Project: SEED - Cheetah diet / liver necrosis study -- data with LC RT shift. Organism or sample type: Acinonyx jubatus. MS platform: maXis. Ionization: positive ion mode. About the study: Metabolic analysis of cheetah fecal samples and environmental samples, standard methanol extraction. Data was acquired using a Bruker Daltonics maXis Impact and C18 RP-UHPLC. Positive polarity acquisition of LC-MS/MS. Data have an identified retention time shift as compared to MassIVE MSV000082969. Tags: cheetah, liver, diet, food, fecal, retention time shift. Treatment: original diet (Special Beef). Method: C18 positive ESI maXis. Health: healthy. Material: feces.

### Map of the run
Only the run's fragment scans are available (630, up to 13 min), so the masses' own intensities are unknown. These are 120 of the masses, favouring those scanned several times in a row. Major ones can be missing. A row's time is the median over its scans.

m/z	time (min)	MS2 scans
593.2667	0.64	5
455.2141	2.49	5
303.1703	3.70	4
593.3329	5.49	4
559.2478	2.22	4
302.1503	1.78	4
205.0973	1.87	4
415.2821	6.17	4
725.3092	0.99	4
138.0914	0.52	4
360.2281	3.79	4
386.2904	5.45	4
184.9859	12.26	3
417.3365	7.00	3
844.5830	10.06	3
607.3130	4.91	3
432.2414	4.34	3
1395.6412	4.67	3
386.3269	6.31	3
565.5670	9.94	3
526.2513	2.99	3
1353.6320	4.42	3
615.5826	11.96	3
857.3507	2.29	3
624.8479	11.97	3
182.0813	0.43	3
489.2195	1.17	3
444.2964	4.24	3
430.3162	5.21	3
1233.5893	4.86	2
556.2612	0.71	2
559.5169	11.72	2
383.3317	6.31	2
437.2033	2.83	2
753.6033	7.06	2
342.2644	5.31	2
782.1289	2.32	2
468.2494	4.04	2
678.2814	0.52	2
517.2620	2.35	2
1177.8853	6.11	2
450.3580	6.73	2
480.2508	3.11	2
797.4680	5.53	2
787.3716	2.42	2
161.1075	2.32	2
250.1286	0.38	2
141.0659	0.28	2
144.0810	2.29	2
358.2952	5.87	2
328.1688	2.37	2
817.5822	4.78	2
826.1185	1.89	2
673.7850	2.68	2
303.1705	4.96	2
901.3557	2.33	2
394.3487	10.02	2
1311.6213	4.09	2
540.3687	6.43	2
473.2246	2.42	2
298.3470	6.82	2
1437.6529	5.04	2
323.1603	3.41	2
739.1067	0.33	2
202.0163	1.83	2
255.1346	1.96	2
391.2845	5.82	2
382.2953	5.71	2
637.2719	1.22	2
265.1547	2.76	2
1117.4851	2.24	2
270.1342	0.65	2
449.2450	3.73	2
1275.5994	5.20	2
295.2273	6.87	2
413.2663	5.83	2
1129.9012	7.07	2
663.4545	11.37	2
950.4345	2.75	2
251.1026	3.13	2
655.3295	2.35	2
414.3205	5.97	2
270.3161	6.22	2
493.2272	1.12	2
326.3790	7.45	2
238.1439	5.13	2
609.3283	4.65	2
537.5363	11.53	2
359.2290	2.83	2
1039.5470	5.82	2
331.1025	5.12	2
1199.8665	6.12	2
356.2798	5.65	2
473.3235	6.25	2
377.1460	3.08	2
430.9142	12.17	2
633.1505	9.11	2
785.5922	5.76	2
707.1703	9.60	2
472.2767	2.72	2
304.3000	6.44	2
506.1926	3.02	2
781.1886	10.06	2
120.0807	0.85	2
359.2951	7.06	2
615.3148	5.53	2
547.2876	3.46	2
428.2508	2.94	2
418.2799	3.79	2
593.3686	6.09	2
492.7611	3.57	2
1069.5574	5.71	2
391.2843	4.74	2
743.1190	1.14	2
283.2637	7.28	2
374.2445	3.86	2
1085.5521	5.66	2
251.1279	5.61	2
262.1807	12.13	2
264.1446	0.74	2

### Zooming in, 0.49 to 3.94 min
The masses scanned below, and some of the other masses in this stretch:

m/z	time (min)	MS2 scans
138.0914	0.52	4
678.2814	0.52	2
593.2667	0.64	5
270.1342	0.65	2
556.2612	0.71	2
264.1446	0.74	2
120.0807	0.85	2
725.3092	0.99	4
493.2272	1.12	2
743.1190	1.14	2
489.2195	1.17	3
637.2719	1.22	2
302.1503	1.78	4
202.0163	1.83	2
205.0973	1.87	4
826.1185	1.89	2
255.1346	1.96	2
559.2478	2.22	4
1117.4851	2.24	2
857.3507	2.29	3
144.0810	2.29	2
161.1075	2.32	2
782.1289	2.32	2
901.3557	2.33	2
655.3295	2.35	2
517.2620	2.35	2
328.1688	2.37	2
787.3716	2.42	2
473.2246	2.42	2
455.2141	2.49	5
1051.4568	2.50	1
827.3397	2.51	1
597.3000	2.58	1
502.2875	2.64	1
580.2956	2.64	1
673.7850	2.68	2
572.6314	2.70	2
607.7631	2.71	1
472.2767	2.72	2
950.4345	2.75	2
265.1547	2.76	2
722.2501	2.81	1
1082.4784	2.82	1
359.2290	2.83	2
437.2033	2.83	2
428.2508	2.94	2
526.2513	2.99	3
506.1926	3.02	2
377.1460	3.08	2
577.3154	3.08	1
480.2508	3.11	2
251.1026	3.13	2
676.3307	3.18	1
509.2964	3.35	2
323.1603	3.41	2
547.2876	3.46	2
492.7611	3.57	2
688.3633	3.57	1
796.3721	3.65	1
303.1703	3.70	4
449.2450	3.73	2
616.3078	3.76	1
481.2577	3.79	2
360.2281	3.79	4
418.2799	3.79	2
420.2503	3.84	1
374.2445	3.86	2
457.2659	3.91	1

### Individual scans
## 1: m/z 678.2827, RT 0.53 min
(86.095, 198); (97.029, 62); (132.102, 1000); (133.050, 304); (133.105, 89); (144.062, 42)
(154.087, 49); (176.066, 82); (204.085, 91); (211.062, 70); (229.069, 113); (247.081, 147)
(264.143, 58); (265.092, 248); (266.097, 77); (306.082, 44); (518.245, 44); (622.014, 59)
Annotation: Fragments with one fitting formula: 133.050 C5H9O4+, 132.102 C6H14NO2+.

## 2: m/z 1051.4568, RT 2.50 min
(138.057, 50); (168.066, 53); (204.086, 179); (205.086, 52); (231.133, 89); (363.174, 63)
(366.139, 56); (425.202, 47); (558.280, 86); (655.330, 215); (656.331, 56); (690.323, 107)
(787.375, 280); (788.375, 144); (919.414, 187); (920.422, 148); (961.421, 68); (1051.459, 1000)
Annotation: Neutral losses: C5H8O4 to 919.414. Fragments with one fitting formula: 168.066 C8H10NO3+.

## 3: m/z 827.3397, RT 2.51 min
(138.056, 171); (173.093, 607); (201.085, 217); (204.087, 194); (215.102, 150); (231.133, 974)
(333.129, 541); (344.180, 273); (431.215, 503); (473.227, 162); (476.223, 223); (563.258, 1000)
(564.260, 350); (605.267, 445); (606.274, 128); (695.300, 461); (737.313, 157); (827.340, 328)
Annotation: Neutral losses: C5H8O4 to 695.300. Fragments with one fitting formula: 173.093 C7H13N2O3+.

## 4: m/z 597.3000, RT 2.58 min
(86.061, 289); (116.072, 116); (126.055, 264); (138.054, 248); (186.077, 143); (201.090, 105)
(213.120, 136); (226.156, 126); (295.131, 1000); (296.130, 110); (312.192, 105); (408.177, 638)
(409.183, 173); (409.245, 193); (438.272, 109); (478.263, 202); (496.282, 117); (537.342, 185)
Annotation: Fragments with one fitting formula: 126.055 C6H8NO2+.

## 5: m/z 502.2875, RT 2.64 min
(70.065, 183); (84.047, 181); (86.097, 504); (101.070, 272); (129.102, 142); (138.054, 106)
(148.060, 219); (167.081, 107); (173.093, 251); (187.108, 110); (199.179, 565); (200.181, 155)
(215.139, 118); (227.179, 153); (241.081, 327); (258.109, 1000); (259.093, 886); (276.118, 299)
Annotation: Likely formula C22H39N5O8 ([M+H]+, ion C22H40N5O8+). Estimated probability 0.71.
Peak formulas, by exact mass: 70.065 = C4H8N+; 86.097 = C5H12N+; 129.102 = C6H13N2O+; 138.054 = C5H6N4O+•; 148.060 = C5H10NO4+; 167.081 = C8H11N2O2+; 173.093 = C7H13N2O3+; 187.108 = C8H15N2O3+; 215.139 = C10H19N2O3+; 227.179 = C17H23+; 258.109 = C10H16N3O5+; 259.093 = C10H15N2O6+

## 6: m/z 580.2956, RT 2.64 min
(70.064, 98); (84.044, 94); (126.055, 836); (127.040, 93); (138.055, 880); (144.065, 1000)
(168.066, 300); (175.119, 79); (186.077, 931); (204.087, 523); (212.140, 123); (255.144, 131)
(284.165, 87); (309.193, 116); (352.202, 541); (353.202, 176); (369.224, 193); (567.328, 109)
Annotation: Fragments with one fitting formula: 168.066 C8H10NO3+, 144.065 C6H10NO3+, 138.055 C7H8NO2+, 126.055 C6H8NO2+, 84.044 C4H6NO+.

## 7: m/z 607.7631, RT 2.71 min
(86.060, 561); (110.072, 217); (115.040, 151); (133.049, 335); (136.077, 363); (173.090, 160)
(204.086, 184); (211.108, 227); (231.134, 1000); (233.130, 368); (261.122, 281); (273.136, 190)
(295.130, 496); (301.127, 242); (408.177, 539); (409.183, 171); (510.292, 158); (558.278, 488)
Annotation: Fragments with one fitting formula: 115.040 C5H7O3+, 110.072 C5H8N3+, 86.060 C4H8NO+. Commonly read as 110.072 (histidine immonium), though other structures fit.

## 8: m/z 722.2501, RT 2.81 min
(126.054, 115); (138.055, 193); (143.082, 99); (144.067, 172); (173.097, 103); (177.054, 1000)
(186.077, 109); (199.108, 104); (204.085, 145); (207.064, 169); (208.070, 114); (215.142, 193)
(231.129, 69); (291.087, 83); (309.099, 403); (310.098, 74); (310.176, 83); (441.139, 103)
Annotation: Fragments with one fitting formula: 143.082 C6H11N2O2+, 138.055 C7H8NO2+.

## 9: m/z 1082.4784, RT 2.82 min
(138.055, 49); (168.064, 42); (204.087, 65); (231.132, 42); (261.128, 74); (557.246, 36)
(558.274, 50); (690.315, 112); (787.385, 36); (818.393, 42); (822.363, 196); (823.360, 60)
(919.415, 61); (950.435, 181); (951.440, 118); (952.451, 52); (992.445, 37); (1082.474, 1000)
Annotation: Neutral losses: C5H8O4 to 950.435. Fragments with one fitting formula: 138.055 C7H8NO2+.

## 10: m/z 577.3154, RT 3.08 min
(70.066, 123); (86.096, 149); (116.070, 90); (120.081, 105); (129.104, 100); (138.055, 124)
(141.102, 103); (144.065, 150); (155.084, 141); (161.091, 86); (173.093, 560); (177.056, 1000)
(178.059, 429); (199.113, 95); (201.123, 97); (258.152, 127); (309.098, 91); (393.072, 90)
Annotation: Fragments with one fitting formula: 138.055 C7H8NO2+, 120.081 C8H10N+, 116.070 C5H10NO2+.

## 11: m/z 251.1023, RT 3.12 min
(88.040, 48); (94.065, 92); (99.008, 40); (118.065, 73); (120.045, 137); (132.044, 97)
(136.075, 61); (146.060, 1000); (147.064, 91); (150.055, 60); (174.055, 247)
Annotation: C12H14N2O4, [M+H]+: CC(=O)NC(CC(=O)c1ccccc1N)C(=O)O or an isomer (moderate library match).
Peak formulas, by exact mass: 88.040 = C3H6NO2+; 94.065 = C6H8N+; 99.008 = C4H3O3+; 120.045 = C7H6NO+; 132.044 = C8H6NO+; 136.075 = C8H10NO+; 146.060 = C9H8NO+; 150.055 = C8H8NO2+; 174.055 = C10H8NO2+ (C2H7NO2 lost)

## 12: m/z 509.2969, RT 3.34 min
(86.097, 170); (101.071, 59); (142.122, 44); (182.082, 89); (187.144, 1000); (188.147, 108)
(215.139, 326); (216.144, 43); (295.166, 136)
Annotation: Likely formula C25H40N4O7 ([M+H]+, ion C25H41N4O7+). Estimated probability 0.99. Class: Polypeptides.
Peak formulas, by exact mass: 86.097 = C5H12N+; 101.071 = C4H9N2O+; 142.122 = C8H16NO+; 182.082 = C9H12NO3+; 187.144 = C9H19N2O2+; 215.139 = C10H19N2O3+; 295.166 = C15H23N2O4+
Structure candidates for C25H40N4O7 [M+H]+, most likely first: 0.07 CCC(C)C(NC(=O)C(N)C(C)O)C(=O)NC(CC(C)C)C(=O)NC(Cc1ccc(O)cc1)C(=O)O (in silico); 0.04 CC(C)CC(NC(=O)C(CC(C)C)NC(=O)C(N)C(C)O)C(=O)NC(Cc1ccc(O)cc1)C(=O)O (in silico); 0.89 other

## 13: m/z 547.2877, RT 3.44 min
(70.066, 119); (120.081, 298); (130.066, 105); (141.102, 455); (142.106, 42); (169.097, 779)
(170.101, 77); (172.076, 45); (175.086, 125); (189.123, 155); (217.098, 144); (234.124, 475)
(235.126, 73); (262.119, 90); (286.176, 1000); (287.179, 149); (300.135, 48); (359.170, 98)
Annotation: Likely formula C26H38N6O7 ([M+H]+, ion C26H39N6O7+). Estimated probability 0.99. Class: Polypeptides.
Peak formulas, by exact mass: 70.066 = C4H8N+; 120.081 = C8H10N+; 130.066 = C9H8N+; 141.102 = C7H13N2O+; 169.097 = C8H13N2O2+; 172.076 = C11H10NO+; 175.086 = C10H11N2O+; 189.123 = C8H17N2O3+; 234.124 = C12H16N3O2+; 262.119 = C13H16N3O3+; 286.176 = C13H24N3O4+; 300.135 = C16H18N3O3+
Structure candidates for C26H38N6O7 [M+H]+, most likely first: 0.23 CC(NC(=O)C1CCCN1C(=O)C(Cc1ccccc1)NC(=O)C(N)CC(N)=O)C(=O)NC(C(=O)O)C(C)C (in silico); 0.77 other

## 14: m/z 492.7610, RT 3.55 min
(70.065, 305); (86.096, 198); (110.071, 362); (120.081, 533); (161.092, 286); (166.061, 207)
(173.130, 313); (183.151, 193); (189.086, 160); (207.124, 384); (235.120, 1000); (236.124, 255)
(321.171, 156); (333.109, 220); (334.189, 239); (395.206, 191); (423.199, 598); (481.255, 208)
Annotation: Fragments with one fitting formula: 120.081 C8H10N+, 110.071 C5H8N3+, 70.065 C4H8N+. Commonly read as 120.081 (phenylalanine immonium), 110.071 (histidine immonium), 70.065 (proline immonium), though other structures fit.

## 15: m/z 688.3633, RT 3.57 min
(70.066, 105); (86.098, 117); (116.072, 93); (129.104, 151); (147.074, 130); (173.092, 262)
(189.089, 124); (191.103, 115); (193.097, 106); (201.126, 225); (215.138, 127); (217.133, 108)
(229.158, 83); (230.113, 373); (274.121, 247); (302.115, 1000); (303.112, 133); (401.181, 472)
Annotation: Fragments with one fitting formula: 173.092 C7H13N2O3+.

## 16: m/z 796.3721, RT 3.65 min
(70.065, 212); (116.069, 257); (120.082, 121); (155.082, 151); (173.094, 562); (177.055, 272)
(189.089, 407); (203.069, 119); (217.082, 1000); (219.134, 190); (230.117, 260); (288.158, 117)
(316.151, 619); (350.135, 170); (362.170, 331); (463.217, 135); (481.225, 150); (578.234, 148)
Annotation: Fragments with one fitting formula: 155.082 C7H11N2O2+, 70.065 C4H8N+. Commonly read as 70.065 (proline immonium), though other structures fit.

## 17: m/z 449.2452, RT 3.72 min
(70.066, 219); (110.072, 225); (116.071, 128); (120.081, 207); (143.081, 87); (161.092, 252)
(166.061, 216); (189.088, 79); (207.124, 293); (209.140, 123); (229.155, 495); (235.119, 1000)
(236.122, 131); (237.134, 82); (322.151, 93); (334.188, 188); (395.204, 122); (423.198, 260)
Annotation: Reads as magnesium adduct ion (MgC17H37N4O8+). Estimated probability 0.81.

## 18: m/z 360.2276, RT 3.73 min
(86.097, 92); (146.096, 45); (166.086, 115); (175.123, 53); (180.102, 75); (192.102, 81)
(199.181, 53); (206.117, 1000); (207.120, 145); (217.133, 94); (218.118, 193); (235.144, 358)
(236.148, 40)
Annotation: Best ion formula, uncertain: C20H30N3O3+. Estimated probability 0.73.
Peak formulas, by exact mass: 86.097 = C5H12N+; 146.096 = C10H12N+; 166.086 = C9H12NO2+; 175.123 = C11H15N2+; 180.102 = C10H14NO2+; 192.102 = C11H14NO2+; 199.181 = C11H23N2O+; 206.117 = C12H16NO2+; 217.133 = C13H17N2O+; 218.118 = C13H16NO2+; 235.144 = C13H19N2O2+

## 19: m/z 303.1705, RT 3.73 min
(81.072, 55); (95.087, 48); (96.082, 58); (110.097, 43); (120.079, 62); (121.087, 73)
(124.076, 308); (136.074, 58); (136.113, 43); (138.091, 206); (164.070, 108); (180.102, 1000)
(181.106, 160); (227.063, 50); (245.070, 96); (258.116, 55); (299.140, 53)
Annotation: Best ion formula, uncertain: C17H23N2O3+. Estimated probability 0.53.
Peak formulas, by exact mass: 110.097 = C7H12N+; 121.087 = C5H13O3+; 124.076 = C7H10NO+; 138.091 = C8H12NO+; 180.102 = C10H14NO2+

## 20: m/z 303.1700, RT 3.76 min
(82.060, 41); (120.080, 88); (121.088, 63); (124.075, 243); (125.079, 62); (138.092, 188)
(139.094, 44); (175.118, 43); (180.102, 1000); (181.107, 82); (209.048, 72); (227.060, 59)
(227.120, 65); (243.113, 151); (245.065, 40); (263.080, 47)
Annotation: Best ion formula, uncertain: C17H23N2O3+. Possibly formed in the source. Estimated probability 0.71.
Peak formulas, by exact mass: 124.075 = C7H10NO+; 138.092 = C8H12NO+; 180.102 = C10H14NO2+; 243.113 = C14H15N2O2+ (C3H8O lost)

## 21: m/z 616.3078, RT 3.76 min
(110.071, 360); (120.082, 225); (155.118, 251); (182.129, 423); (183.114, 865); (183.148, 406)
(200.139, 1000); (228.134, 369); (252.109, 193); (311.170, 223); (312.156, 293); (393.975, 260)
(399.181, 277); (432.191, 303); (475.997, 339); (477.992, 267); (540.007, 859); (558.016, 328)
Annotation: Fragments with one fitting formula: 155.118 C8H15N2O+, 110.071 C5H8N3+. Commonly read as 110.071 (histidine immonium), though other structures fit.

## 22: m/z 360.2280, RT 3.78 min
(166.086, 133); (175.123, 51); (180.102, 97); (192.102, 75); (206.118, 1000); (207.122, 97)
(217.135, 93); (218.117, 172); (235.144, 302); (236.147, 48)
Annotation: Best ion formula, uncertain: C20H30N3O3+. Estimated probability 0.73.
Peak formulas, by exact mass: 166.086 = C9H12NO2+; 175.123 = C11H15N2+; 180.102 = C10H14NO2+; 192.102 = C11H14NO2+; 206.118 = C12H16NO2+; 217.135 = C13H17N2O+; 218.117 = C13H16NO2+; 235.144 = C13H19N2O2+

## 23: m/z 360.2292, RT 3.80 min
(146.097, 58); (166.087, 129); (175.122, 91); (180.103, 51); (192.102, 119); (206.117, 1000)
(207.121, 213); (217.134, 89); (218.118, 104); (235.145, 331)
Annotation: Best ion formula, uncertain: C20H30N3O3+. Estimated probability 0.73.
Peak formulas, by exact mass: 146.097 = C10H12N+; 166.087 = C9H12NO2+; 192.102 = C11H14NO2+; 206.117 = C12H16NO2+; 217.134 = C13H17N2O+; 218.118 = C13H16NO2+; 235.145 = C13H19N2O2+

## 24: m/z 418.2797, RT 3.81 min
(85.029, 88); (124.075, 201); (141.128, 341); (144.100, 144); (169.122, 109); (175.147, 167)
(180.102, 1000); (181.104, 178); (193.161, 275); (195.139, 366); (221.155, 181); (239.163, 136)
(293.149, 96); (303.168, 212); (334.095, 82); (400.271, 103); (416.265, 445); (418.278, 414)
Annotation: Likely formula C21H39NO7 ([M+H]+, ion C21H40NO7+). This scan alone may not settle the call. Estimated probability 0.75.
Peak formulas, by exact mass: 85.029 = C4H5O2+; 124.075 = C7H10NO+; 141.128 = C9H17O+; 169.122 = C10H17O2+; 180.102 = C10H14NO2+; 195.139 = C12H19O2+; 418.278 = precursor

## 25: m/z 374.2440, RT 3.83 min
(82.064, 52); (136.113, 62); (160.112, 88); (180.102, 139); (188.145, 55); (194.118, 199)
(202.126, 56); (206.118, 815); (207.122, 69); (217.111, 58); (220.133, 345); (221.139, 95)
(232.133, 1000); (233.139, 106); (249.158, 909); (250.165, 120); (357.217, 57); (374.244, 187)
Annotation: Likely formula C21H31N3O3 ([M+H]+, ion C21H32N3O3+). Estimated probability 0.85.
Peak formulas, by exact mass: 136.113 = C9H14N+; 160.112 = C11H14N+; 180.102 = C10H14NO2+; 194.118 = C11H16NO2+; 206.118 = C12H16NO2+; 220.133 = C13H18NO2+; 232.133 = C14H18NO2+; 357.217 = C21H29N2O3+ (NH3 lost); 374.244 = precursor

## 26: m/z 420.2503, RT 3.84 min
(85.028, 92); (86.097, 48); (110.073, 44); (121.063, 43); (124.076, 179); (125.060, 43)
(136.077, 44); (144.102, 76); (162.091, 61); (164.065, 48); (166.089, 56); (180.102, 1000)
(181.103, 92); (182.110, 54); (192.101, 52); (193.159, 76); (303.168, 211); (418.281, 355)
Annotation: Fragments with one fitting formula: 144.102 C7H14NO2+, 124.076 C7H10NO+, 85.028 C4H5O2+.

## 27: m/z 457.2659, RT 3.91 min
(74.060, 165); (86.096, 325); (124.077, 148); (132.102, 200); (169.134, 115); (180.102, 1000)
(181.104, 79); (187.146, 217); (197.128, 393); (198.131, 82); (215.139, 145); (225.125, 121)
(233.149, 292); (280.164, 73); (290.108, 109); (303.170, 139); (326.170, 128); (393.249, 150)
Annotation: Likely formula C21H36N4O7 ([M+H]+, ion C21H37N4O7+). Estimated probability 0.74.
Peak formulas, by exact mass: 74.060 = C3H8NO+; 86.096 = C5H12N+; 132.102 = C6H14NO2+; 169.134 = C9H17N2O+; 180.102 = C10H14NO2+; 197.128 = C10H17N2O2+; 215.139 = C10H19N2O3+; 233.149 = C10H21N2O4+; 326.170 = C15H24N3O5+; 393.249 = C20H33N4O4+ (CH2O2 + H2O lost)

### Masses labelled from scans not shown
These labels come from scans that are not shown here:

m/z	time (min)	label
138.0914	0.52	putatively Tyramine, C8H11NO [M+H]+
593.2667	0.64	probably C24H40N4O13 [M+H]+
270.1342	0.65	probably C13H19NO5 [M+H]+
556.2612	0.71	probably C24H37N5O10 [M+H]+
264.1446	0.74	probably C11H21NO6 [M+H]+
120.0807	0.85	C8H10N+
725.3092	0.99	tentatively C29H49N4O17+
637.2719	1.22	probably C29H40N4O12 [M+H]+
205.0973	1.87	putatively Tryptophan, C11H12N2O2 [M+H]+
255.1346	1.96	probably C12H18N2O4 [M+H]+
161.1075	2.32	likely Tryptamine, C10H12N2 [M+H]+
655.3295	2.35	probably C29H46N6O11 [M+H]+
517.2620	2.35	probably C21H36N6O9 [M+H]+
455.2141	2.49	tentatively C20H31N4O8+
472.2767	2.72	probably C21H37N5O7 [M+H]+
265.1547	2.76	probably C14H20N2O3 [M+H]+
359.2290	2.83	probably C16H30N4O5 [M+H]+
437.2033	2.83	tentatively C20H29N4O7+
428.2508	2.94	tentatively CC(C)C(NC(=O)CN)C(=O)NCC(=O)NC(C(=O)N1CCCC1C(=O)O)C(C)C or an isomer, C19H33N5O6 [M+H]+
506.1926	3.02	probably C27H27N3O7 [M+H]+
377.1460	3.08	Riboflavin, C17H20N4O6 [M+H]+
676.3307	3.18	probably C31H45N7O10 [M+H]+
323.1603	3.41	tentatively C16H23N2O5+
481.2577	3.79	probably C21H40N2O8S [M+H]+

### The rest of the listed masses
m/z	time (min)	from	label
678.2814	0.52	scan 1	unknown
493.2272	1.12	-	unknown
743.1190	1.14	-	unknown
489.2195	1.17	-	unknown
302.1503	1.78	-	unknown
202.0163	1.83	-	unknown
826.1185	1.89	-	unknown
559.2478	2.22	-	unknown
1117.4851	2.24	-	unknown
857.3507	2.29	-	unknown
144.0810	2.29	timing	probably [M+H-NH3]+ of the molecule that gives 161.1075 (likely Tryptamine)
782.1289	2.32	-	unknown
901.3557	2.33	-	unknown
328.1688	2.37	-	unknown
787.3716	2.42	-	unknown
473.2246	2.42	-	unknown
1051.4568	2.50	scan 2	unknown
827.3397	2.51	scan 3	unknown
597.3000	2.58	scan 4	unknown
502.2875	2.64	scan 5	probably C22H39N5O8 [M+H]+
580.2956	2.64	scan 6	unknown
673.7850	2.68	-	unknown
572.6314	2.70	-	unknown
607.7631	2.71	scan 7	unknown
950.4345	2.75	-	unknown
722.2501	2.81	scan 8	unknown
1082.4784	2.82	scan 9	unknown
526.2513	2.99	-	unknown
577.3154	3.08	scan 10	unknown
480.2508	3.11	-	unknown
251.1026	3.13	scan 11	tentatively CC(=O)NC(CC(=O)c1ccccc1N)C(=O)O or an isomer, C12H14N2O4 [M+H]+
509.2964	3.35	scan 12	probably C25H40N4O7 [M+H]+
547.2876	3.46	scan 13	probably C26H38N6O7 [M+H]+
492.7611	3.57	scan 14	unknown
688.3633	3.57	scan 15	unknown
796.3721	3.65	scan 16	unknown
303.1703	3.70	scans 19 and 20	tentatively C17H23N2O3+
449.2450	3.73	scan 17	probably a magnesium adduct ion
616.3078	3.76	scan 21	unknown
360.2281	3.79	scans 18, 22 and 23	tentatively C20H30N3O3+
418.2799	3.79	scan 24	probably C21H39NO7 [M+H]+
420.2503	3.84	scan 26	unknown
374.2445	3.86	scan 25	probably C21H31N3O3 [M+H]+
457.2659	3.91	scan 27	probably C21H36N4O7 [M+H]+

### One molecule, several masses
- At 2.32 min, 2 masses probably come from one molecule, likely Tryptamine (C10H12N2): 161.1075 [M+H]+ and 144.0810 [M+H-NH3]+.